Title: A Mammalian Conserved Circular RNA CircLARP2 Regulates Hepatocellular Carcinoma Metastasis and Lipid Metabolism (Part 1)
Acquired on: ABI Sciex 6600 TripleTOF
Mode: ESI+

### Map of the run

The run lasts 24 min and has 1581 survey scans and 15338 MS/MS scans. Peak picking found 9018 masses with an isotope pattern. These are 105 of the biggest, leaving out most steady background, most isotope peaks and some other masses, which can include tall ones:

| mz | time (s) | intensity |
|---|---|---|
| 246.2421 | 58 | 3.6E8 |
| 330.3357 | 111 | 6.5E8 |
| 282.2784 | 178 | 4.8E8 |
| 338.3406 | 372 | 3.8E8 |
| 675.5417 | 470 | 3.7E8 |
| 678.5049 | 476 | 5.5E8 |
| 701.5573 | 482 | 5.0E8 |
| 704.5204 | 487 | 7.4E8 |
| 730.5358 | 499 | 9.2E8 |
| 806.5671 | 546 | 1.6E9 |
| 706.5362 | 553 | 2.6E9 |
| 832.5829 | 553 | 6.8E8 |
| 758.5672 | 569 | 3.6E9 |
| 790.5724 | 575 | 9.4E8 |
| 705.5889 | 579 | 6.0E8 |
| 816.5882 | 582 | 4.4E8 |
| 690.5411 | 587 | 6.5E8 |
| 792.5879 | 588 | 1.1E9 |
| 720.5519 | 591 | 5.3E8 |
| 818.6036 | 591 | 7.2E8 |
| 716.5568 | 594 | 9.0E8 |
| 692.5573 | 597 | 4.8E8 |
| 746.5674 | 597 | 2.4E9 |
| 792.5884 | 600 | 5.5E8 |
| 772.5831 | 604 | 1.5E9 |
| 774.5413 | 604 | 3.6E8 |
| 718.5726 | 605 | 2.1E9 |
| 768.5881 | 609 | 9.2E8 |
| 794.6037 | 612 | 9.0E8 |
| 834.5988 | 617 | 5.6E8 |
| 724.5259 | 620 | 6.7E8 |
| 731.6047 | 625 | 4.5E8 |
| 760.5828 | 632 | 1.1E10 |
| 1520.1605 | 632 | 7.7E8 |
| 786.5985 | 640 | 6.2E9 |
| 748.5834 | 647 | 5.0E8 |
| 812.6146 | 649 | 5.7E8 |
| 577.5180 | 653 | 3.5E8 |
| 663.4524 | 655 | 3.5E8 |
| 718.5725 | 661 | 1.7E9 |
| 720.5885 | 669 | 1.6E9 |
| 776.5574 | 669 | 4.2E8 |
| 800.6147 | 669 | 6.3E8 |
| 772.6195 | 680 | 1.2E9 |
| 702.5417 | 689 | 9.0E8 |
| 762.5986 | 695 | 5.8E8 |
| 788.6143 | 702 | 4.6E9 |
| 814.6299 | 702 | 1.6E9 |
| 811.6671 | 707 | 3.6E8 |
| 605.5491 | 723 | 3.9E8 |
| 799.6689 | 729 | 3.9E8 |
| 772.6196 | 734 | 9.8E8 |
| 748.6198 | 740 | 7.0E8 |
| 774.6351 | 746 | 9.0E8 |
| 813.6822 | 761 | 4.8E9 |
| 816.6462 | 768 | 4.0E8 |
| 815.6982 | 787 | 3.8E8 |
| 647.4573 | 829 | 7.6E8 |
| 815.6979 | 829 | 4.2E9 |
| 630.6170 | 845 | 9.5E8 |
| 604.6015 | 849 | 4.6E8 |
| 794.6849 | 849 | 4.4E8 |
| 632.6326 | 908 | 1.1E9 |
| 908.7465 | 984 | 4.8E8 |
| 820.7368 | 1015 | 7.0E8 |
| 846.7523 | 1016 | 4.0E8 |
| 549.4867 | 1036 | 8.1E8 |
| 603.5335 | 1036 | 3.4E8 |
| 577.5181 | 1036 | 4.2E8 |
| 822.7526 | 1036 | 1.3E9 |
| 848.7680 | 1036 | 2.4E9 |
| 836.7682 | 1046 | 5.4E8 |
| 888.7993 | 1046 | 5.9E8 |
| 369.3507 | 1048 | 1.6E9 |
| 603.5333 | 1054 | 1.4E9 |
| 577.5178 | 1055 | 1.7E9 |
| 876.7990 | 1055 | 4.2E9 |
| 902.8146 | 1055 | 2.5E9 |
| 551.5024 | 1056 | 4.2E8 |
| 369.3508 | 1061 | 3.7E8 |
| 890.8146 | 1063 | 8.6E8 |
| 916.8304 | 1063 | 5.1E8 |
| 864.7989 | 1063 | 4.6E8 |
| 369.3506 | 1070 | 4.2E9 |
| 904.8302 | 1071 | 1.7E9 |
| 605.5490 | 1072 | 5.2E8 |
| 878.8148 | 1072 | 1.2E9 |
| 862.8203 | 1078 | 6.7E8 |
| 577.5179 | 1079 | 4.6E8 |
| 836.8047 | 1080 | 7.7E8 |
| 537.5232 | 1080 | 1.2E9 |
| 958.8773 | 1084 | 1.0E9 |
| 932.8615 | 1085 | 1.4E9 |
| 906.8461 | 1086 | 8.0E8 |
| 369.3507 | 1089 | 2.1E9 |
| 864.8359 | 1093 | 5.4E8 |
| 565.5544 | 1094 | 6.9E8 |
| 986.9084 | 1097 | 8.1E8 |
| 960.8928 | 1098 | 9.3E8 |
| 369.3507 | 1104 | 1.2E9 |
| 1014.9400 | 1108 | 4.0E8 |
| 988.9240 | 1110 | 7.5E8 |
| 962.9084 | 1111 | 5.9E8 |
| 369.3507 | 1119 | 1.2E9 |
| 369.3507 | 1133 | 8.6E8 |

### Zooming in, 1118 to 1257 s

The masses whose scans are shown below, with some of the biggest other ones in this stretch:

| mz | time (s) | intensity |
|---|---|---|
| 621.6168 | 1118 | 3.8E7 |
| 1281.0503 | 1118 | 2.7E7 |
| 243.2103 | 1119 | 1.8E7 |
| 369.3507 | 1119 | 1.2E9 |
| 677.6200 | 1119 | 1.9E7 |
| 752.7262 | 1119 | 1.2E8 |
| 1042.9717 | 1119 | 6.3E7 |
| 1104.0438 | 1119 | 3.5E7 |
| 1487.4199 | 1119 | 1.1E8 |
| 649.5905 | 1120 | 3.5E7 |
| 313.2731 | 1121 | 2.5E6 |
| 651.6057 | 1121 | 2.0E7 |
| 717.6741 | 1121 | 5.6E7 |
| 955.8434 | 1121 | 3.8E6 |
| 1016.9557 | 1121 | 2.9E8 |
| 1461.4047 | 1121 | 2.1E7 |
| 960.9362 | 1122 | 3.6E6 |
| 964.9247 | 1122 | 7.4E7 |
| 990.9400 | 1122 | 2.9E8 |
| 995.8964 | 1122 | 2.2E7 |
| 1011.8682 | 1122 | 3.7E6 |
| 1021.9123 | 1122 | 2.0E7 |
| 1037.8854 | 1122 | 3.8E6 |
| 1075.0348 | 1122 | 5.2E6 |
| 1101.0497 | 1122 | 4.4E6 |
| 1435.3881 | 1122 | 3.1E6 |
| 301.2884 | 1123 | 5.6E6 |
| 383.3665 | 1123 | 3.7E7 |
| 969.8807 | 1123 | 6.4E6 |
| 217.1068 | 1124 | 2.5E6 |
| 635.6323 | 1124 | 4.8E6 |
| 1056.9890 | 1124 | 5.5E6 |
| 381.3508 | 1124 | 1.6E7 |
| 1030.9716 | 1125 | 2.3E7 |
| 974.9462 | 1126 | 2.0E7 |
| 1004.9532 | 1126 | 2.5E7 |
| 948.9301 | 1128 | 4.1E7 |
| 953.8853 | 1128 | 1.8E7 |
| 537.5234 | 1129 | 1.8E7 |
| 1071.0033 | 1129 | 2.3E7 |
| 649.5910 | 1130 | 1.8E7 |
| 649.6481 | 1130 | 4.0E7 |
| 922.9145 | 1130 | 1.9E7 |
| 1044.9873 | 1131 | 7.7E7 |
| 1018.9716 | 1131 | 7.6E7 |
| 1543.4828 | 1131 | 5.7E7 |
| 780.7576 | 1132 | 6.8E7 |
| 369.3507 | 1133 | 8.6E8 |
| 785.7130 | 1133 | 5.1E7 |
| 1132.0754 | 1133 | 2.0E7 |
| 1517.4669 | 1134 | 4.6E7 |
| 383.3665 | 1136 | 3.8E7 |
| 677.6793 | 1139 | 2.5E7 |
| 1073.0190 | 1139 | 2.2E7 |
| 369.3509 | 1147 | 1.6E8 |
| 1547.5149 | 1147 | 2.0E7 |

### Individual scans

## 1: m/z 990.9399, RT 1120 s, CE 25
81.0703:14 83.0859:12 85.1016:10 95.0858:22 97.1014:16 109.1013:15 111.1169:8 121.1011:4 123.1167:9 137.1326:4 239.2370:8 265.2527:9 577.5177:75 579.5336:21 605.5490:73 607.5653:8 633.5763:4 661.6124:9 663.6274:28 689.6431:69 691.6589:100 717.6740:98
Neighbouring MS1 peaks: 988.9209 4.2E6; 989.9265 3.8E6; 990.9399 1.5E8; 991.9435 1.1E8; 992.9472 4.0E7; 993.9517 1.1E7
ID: Peaks explained: 717.6740 C47H89O4+, 691.6589 C45H87O4+, 689.6431 C45H85O4+, 663.6274 C43H83O4+, 605.5490 C39H73O4+, 577.5177 C37H69O4+. Level 3: TG 60:1 | C63H120O6 | [M+NH4]+.

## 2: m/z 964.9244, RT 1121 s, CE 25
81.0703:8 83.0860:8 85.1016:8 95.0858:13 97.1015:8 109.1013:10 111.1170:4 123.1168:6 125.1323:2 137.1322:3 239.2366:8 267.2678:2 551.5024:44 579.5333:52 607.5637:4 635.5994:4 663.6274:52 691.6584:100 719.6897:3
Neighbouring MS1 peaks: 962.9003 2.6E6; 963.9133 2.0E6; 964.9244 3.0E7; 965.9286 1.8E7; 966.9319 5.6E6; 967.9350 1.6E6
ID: Assigned ions: 691.6584 C45H87O4+, 579.5333 C37H71O4+. Lipid: TG 58:0 (C61H118O6, [M+NH4]+). Sum composition; the individual chains are not resolved.

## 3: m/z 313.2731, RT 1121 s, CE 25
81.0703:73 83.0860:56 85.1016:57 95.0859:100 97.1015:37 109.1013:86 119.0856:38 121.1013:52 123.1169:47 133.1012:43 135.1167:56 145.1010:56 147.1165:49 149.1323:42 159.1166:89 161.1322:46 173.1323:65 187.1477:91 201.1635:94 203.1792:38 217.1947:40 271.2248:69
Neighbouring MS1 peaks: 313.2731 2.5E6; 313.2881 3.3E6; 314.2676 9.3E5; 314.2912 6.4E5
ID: Assigned product ions: 159.1166 C12H15+, 109.1013 C8H13+, 95.0859 C7H11+, 81.0703 C6H9+. Ion formula probably C19H37O3+. The spectrum may be mixed.

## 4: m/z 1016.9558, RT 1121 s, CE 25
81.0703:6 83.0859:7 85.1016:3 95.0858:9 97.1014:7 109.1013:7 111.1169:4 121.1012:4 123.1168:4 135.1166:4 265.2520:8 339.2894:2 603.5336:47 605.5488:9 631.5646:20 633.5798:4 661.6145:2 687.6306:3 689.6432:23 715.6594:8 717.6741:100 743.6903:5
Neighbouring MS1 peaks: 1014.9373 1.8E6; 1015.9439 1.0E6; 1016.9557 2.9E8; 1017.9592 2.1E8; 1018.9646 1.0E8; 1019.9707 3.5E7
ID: Assigned product ions: 717.6741 C47H89O4+, 689.6432 C45H85O4+, 603.5336 C39H71O4+. Lipid: TG 62:2 (C65H122O6, [M+NH4]+).

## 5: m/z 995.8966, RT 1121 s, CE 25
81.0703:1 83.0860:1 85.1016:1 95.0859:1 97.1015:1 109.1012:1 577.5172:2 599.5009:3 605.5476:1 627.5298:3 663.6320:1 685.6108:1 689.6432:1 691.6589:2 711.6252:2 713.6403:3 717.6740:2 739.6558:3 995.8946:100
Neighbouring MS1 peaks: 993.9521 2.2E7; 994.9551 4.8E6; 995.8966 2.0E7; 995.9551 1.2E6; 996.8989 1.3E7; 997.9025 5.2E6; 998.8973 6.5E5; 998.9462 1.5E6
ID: Appears at about the same time as scan 1, and together they fit one molecule, C63H120O6, as [M+NH4]+ there and [M+Na]+ here. That would make the ion C63H120NaO6+.

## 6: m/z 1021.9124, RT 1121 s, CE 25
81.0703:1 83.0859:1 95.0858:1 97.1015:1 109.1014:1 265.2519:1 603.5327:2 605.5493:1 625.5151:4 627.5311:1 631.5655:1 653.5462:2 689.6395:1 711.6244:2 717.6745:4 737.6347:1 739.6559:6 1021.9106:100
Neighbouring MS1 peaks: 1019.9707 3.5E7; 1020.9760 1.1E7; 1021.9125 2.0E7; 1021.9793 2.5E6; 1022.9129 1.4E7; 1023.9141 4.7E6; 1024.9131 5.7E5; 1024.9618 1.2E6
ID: Comes out with scan 4, and together they fit one molecule, C65H122O6, as [M+NH4]+ there and [M+Na]+ here. So this ion is probably C65H122NaO6+.

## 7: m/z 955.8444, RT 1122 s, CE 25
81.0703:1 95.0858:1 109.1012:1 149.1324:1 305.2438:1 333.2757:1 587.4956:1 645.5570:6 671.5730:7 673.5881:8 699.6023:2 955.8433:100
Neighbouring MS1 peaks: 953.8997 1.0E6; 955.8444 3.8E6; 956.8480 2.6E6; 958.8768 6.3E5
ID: By mass alone: 149.1324 C11H17+, 109.1012 C8H13+, 95.0858 C7H11+, 81.0703 C6H9+.

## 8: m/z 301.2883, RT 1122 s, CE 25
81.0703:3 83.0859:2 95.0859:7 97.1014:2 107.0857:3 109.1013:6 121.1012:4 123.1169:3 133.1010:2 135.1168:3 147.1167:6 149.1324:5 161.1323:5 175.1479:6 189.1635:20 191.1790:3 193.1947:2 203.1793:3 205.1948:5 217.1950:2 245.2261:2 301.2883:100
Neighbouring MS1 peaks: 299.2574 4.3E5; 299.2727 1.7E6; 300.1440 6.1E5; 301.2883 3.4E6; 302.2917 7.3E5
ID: Assigned product ions: 189.1635 C14H21+, 109.1013 C8H13+, 95.0859 C7H11+. Ion formula C22H37+; adduct and structure open.

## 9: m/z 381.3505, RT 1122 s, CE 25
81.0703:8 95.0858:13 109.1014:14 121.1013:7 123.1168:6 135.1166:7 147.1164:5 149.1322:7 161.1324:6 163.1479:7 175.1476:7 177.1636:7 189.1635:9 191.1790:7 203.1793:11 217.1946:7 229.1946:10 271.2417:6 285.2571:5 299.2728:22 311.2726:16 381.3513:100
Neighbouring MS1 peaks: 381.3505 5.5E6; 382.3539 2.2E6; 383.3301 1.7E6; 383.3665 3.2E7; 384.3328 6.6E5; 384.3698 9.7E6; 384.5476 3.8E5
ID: Ion formula C28H45+; adduct and structure open. Class: Steroids and steroid derivatives.

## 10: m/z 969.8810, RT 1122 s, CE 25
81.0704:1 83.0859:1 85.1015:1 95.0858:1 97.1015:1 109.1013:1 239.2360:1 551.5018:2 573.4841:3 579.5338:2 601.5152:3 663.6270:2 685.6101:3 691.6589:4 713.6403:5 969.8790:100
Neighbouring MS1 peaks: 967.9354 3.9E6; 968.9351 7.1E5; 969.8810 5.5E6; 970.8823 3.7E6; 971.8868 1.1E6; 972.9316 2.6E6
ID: Elutes with scan 2, and the two masses fit one molecule, C61H118O6, as [M+NH4]+ there and [M+Na]+ here. That would make the ion C61H118NaO6+.

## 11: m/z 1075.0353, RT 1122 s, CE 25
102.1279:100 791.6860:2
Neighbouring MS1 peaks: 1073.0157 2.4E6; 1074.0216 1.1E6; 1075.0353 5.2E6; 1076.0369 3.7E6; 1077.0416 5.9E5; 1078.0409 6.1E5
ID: Ion formula probably C69H136NO6+.

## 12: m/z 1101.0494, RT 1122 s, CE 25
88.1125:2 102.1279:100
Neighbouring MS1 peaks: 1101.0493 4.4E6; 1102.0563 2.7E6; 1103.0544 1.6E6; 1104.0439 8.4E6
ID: Ion formula probably C71H138NO6+. Class: Glycerolipids.

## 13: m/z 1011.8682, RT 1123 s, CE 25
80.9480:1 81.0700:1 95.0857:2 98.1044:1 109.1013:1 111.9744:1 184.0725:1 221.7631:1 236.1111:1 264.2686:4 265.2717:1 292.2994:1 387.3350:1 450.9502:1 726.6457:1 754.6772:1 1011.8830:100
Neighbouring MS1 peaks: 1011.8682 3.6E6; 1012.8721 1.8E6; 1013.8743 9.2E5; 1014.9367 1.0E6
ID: Comes out with scan 1, and together they fit one molecule, C63H120O6, as [M+NH4]+ there and [M+K]+ here. That would make the ion C63H120KO6+.

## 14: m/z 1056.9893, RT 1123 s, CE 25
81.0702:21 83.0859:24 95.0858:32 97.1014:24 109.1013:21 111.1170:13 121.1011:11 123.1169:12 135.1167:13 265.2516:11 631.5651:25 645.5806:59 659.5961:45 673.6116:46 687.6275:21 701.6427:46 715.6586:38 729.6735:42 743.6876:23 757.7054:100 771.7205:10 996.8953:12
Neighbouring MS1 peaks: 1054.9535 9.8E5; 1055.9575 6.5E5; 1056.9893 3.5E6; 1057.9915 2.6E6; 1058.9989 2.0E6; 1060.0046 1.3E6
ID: Ion formula probably C68H130NO6+.

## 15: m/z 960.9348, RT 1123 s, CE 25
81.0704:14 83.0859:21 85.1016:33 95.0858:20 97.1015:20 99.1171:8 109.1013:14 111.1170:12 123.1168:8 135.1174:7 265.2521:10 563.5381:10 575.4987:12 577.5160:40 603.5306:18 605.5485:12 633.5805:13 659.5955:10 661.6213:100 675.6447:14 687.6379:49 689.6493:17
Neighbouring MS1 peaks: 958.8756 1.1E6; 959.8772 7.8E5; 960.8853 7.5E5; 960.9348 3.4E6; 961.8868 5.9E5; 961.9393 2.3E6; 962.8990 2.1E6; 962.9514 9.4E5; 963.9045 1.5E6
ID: Assigned product ions: 85.1016 C6H13+, 83.0859 C6H11+. Ion formula probably C62H122NO5+.

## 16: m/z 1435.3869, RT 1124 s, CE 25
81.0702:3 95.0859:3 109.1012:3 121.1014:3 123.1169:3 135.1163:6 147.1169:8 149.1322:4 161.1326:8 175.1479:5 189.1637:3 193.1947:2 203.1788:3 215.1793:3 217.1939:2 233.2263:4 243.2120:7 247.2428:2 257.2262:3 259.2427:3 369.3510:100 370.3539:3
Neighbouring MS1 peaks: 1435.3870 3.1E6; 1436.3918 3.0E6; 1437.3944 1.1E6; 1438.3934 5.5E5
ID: By mass alone: 161.1326 C12H17+, 147.1169 C11H15+.

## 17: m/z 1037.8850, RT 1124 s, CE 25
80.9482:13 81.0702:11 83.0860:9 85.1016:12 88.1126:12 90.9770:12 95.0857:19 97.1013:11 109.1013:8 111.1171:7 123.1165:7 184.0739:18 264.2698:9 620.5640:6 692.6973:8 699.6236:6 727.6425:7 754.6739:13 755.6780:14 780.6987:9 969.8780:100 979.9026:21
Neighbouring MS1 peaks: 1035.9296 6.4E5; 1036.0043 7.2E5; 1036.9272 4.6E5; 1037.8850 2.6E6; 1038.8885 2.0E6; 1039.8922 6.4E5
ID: Appears at about the same time as scan 4, and the two masses fit one molecule, C65H122O6, as [M+NH4]+ there and [M+K]+ here. That would make the ion C65H122KO6+.

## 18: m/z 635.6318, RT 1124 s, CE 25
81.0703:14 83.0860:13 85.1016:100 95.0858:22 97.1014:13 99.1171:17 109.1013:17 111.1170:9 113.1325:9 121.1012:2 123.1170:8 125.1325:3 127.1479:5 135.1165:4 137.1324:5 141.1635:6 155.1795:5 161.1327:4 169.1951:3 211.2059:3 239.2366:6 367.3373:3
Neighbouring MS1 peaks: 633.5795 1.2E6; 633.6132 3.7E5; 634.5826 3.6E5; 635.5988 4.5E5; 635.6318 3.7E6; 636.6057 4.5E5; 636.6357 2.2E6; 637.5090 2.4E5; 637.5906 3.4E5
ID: Tentative formulas, best first: C42H83O3+ 0.89. The first would be C42H82O3 as [M+H]+. Assuming C42H83O3+: fragment formulas: 109.1013 C8H13+, 99.1171 C7H15+, 95.0858 C7H11+, 85.1016 C6H13+.

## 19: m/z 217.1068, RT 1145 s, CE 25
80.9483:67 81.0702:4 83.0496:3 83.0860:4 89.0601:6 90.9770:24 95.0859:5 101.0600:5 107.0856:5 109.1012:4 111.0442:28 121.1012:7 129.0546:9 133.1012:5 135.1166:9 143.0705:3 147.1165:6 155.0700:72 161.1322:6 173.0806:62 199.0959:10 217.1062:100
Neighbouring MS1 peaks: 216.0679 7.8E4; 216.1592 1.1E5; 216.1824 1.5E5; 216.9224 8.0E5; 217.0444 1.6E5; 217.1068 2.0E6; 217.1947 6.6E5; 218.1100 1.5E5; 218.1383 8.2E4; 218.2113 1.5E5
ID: Peaks explained: 199.0959 C10H15O4+, 173.0806 C8H13O4+, 155.0700 C8H11O3+, 111.0442 C6H7O2+. Likely formula C10H16O5 ([M+H]+, ion C10H17O5+).
Candidates, with the chance of each: Lactone G (AA-DEG), O=C1CCCCC(=O)OCCOCCO1 as [M+H]+, p=0.29; bis(2-hydroxyethyl) hexanedioate, O=C(CCCCC(=O)OCCO)OCCO as [M+H-H2O]+, p=0.05; not listed, p=0.66

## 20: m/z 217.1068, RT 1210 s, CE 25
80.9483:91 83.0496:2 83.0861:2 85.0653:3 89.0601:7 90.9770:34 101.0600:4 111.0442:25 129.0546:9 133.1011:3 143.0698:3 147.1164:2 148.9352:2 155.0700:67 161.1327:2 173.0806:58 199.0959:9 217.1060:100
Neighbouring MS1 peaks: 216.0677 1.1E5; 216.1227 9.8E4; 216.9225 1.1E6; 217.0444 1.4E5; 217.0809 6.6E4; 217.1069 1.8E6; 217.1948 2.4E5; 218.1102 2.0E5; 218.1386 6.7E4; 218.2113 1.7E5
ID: Fragment formulas: 199.0959 C10H15O4+, 173.0806 C8H13O4+, 155.0700 C8H11O3+, 129.0546 C6H9O3+, 111.0442 C6H7O2+, 89.0601 C4H9O2+. Likely formula C10H16O5 ([M+H]+, ion C10H17O5+).
Candidates, with the chance of each: Lactone G (AA-DEG), O=C1CCCCC(=O)OCCOCCO1 as [M+H]+, p=0.29; bis(2-hydroxyethyl) hexanedioate, O=C(CCCCC(=O)OCCO)OCCO as [M+H-H2O]+, p=0.05; not listed, p=0.66

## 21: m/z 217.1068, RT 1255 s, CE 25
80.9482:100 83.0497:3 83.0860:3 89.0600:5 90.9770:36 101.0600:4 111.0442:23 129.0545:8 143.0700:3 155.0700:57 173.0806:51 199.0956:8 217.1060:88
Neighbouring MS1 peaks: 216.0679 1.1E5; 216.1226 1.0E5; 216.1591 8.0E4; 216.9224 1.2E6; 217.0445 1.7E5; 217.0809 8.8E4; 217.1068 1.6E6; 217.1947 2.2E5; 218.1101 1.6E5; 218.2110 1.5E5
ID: Peaks explained: 173.0806 C8H13O4+, 155.0700 C8H11O3+, 111.0442 C6H7O2+. Likely formula C10H16O5 ([M+H]+, ion C10H17O5+). The spectrum may be mixed.

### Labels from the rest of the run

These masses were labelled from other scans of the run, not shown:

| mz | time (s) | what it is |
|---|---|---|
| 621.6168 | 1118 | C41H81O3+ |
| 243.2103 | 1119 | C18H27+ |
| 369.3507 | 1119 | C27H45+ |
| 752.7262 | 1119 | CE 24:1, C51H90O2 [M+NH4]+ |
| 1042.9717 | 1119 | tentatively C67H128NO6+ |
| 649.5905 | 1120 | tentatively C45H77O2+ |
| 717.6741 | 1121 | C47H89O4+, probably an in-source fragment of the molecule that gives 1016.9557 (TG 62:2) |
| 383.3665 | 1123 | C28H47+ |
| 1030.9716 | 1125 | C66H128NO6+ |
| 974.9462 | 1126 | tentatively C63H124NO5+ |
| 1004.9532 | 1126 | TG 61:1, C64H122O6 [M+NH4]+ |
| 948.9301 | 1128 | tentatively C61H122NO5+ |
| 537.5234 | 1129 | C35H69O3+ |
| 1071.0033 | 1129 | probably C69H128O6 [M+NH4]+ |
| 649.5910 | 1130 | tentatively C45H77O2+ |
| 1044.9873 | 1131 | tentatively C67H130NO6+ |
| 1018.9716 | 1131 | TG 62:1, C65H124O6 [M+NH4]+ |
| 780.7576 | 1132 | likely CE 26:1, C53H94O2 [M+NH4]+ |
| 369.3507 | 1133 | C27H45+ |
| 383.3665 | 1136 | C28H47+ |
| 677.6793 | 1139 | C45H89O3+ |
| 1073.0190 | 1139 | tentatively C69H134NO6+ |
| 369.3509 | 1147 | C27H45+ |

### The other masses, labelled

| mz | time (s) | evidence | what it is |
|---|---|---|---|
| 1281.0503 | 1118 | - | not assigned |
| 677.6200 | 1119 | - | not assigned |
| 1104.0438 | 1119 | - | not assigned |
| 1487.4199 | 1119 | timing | probably [2M+NH4]+ of the molecule that gives 752.7262 (CE 24:1) |
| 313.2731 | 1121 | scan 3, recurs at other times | tentatively C19H37O3+ (the spectrum may be mixed) (perhaps background, or a peak's tail) |
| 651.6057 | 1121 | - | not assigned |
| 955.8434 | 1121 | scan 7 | not assigned |
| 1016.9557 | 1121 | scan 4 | TG 62:2, C65H122O6 [M+NH4]+ |
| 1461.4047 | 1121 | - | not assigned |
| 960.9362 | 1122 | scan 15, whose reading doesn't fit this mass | not assigned |
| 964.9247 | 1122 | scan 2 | TG 58:0, C61H118O6 [M+NH4]+ |
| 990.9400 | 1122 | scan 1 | TG 60:1, C63H120O6 [M+NH4]+ |
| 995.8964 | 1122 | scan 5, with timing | probably [M+Na]+ of the molecule that gives 990.9400 (TG 60:1) |
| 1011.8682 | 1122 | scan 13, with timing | probably [M+K]+ of the molecule that gives 990.9400 (TG 60:1) |
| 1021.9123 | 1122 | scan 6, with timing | probably [M+Na]+ of the molecule that gives 1016.9557 (TG 62:2) |
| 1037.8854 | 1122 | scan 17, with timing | probably [M+K]+ of the molecule that gives 1016.9557 (TG 62:2) |
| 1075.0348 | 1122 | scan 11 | tentatively C69H136NO6+ |
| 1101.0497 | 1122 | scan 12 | tentatively C71H138NO6+ |
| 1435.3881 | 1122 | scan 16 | not assigned |
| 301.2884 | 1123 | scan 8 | C22H37+ |
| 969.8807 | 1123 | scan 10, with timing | probably [M+Na]+ of the molecule that gives 964.9247 (TG 58:0) |
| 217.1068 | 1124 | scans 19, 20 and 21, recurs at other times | probably C10H16O5 [M+H]+ (perhaps background, or a peak's tail) |
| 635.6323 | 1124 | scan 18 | not assigned |
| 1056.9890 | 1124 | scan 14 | tentatively C68H130NO6+ |
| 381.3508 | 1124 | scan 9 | C28H45+ |
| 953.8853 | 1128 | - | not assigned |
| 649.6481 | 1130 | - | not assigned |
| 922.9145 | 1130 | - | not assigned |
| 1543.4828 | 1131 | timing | probably [2M+NH4]+ of the molecule that gives 780.7576 (likely CE 26:1) |
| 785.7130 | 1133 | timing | probably [M+Na]+ of the molecule that gives 780.7576 (likely CE 26:1) |
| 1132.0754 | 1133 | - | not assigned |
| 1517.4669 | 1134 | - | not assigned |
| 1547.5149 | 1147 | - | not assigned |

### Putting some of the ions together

- At 1119 s, 2 masses probably come from one molecule, CE 24:1 (C51H90O2): 752.7262 [M+NH4]+ and 1487.4199 [2M+NH4]+.
- At 1121 s, 4 masses probably come from one molecule, TG 62:2 (C65H122O6): 1016.9557 [M+NH4]+, 1021.9123 [M+Na]+, 1037.8854 [M+K]+ and 717.6741 fragment.
- At 1122 s, 3 masses probably come from one molecule, TG 60:1 (C63H120O6): 990.9400 [M+NH4]+, 995.8964 [M+Na]+ and 1011.8682 [M+K]+.
- At 1122 s, 2 masses probably come from one molecule, TG 58:0 (C61H118O6): 964.9247 [M+NH4]+ and 969.8807 [M+Na]+.
- At 1132 s, 3 masses probably come from one molecule, likely CE 26:1 (C53H94O2): 780.7576 [M+NH4]+, 785.7130 [M+Na]+ and 1543.4828 [2M+NH4]+.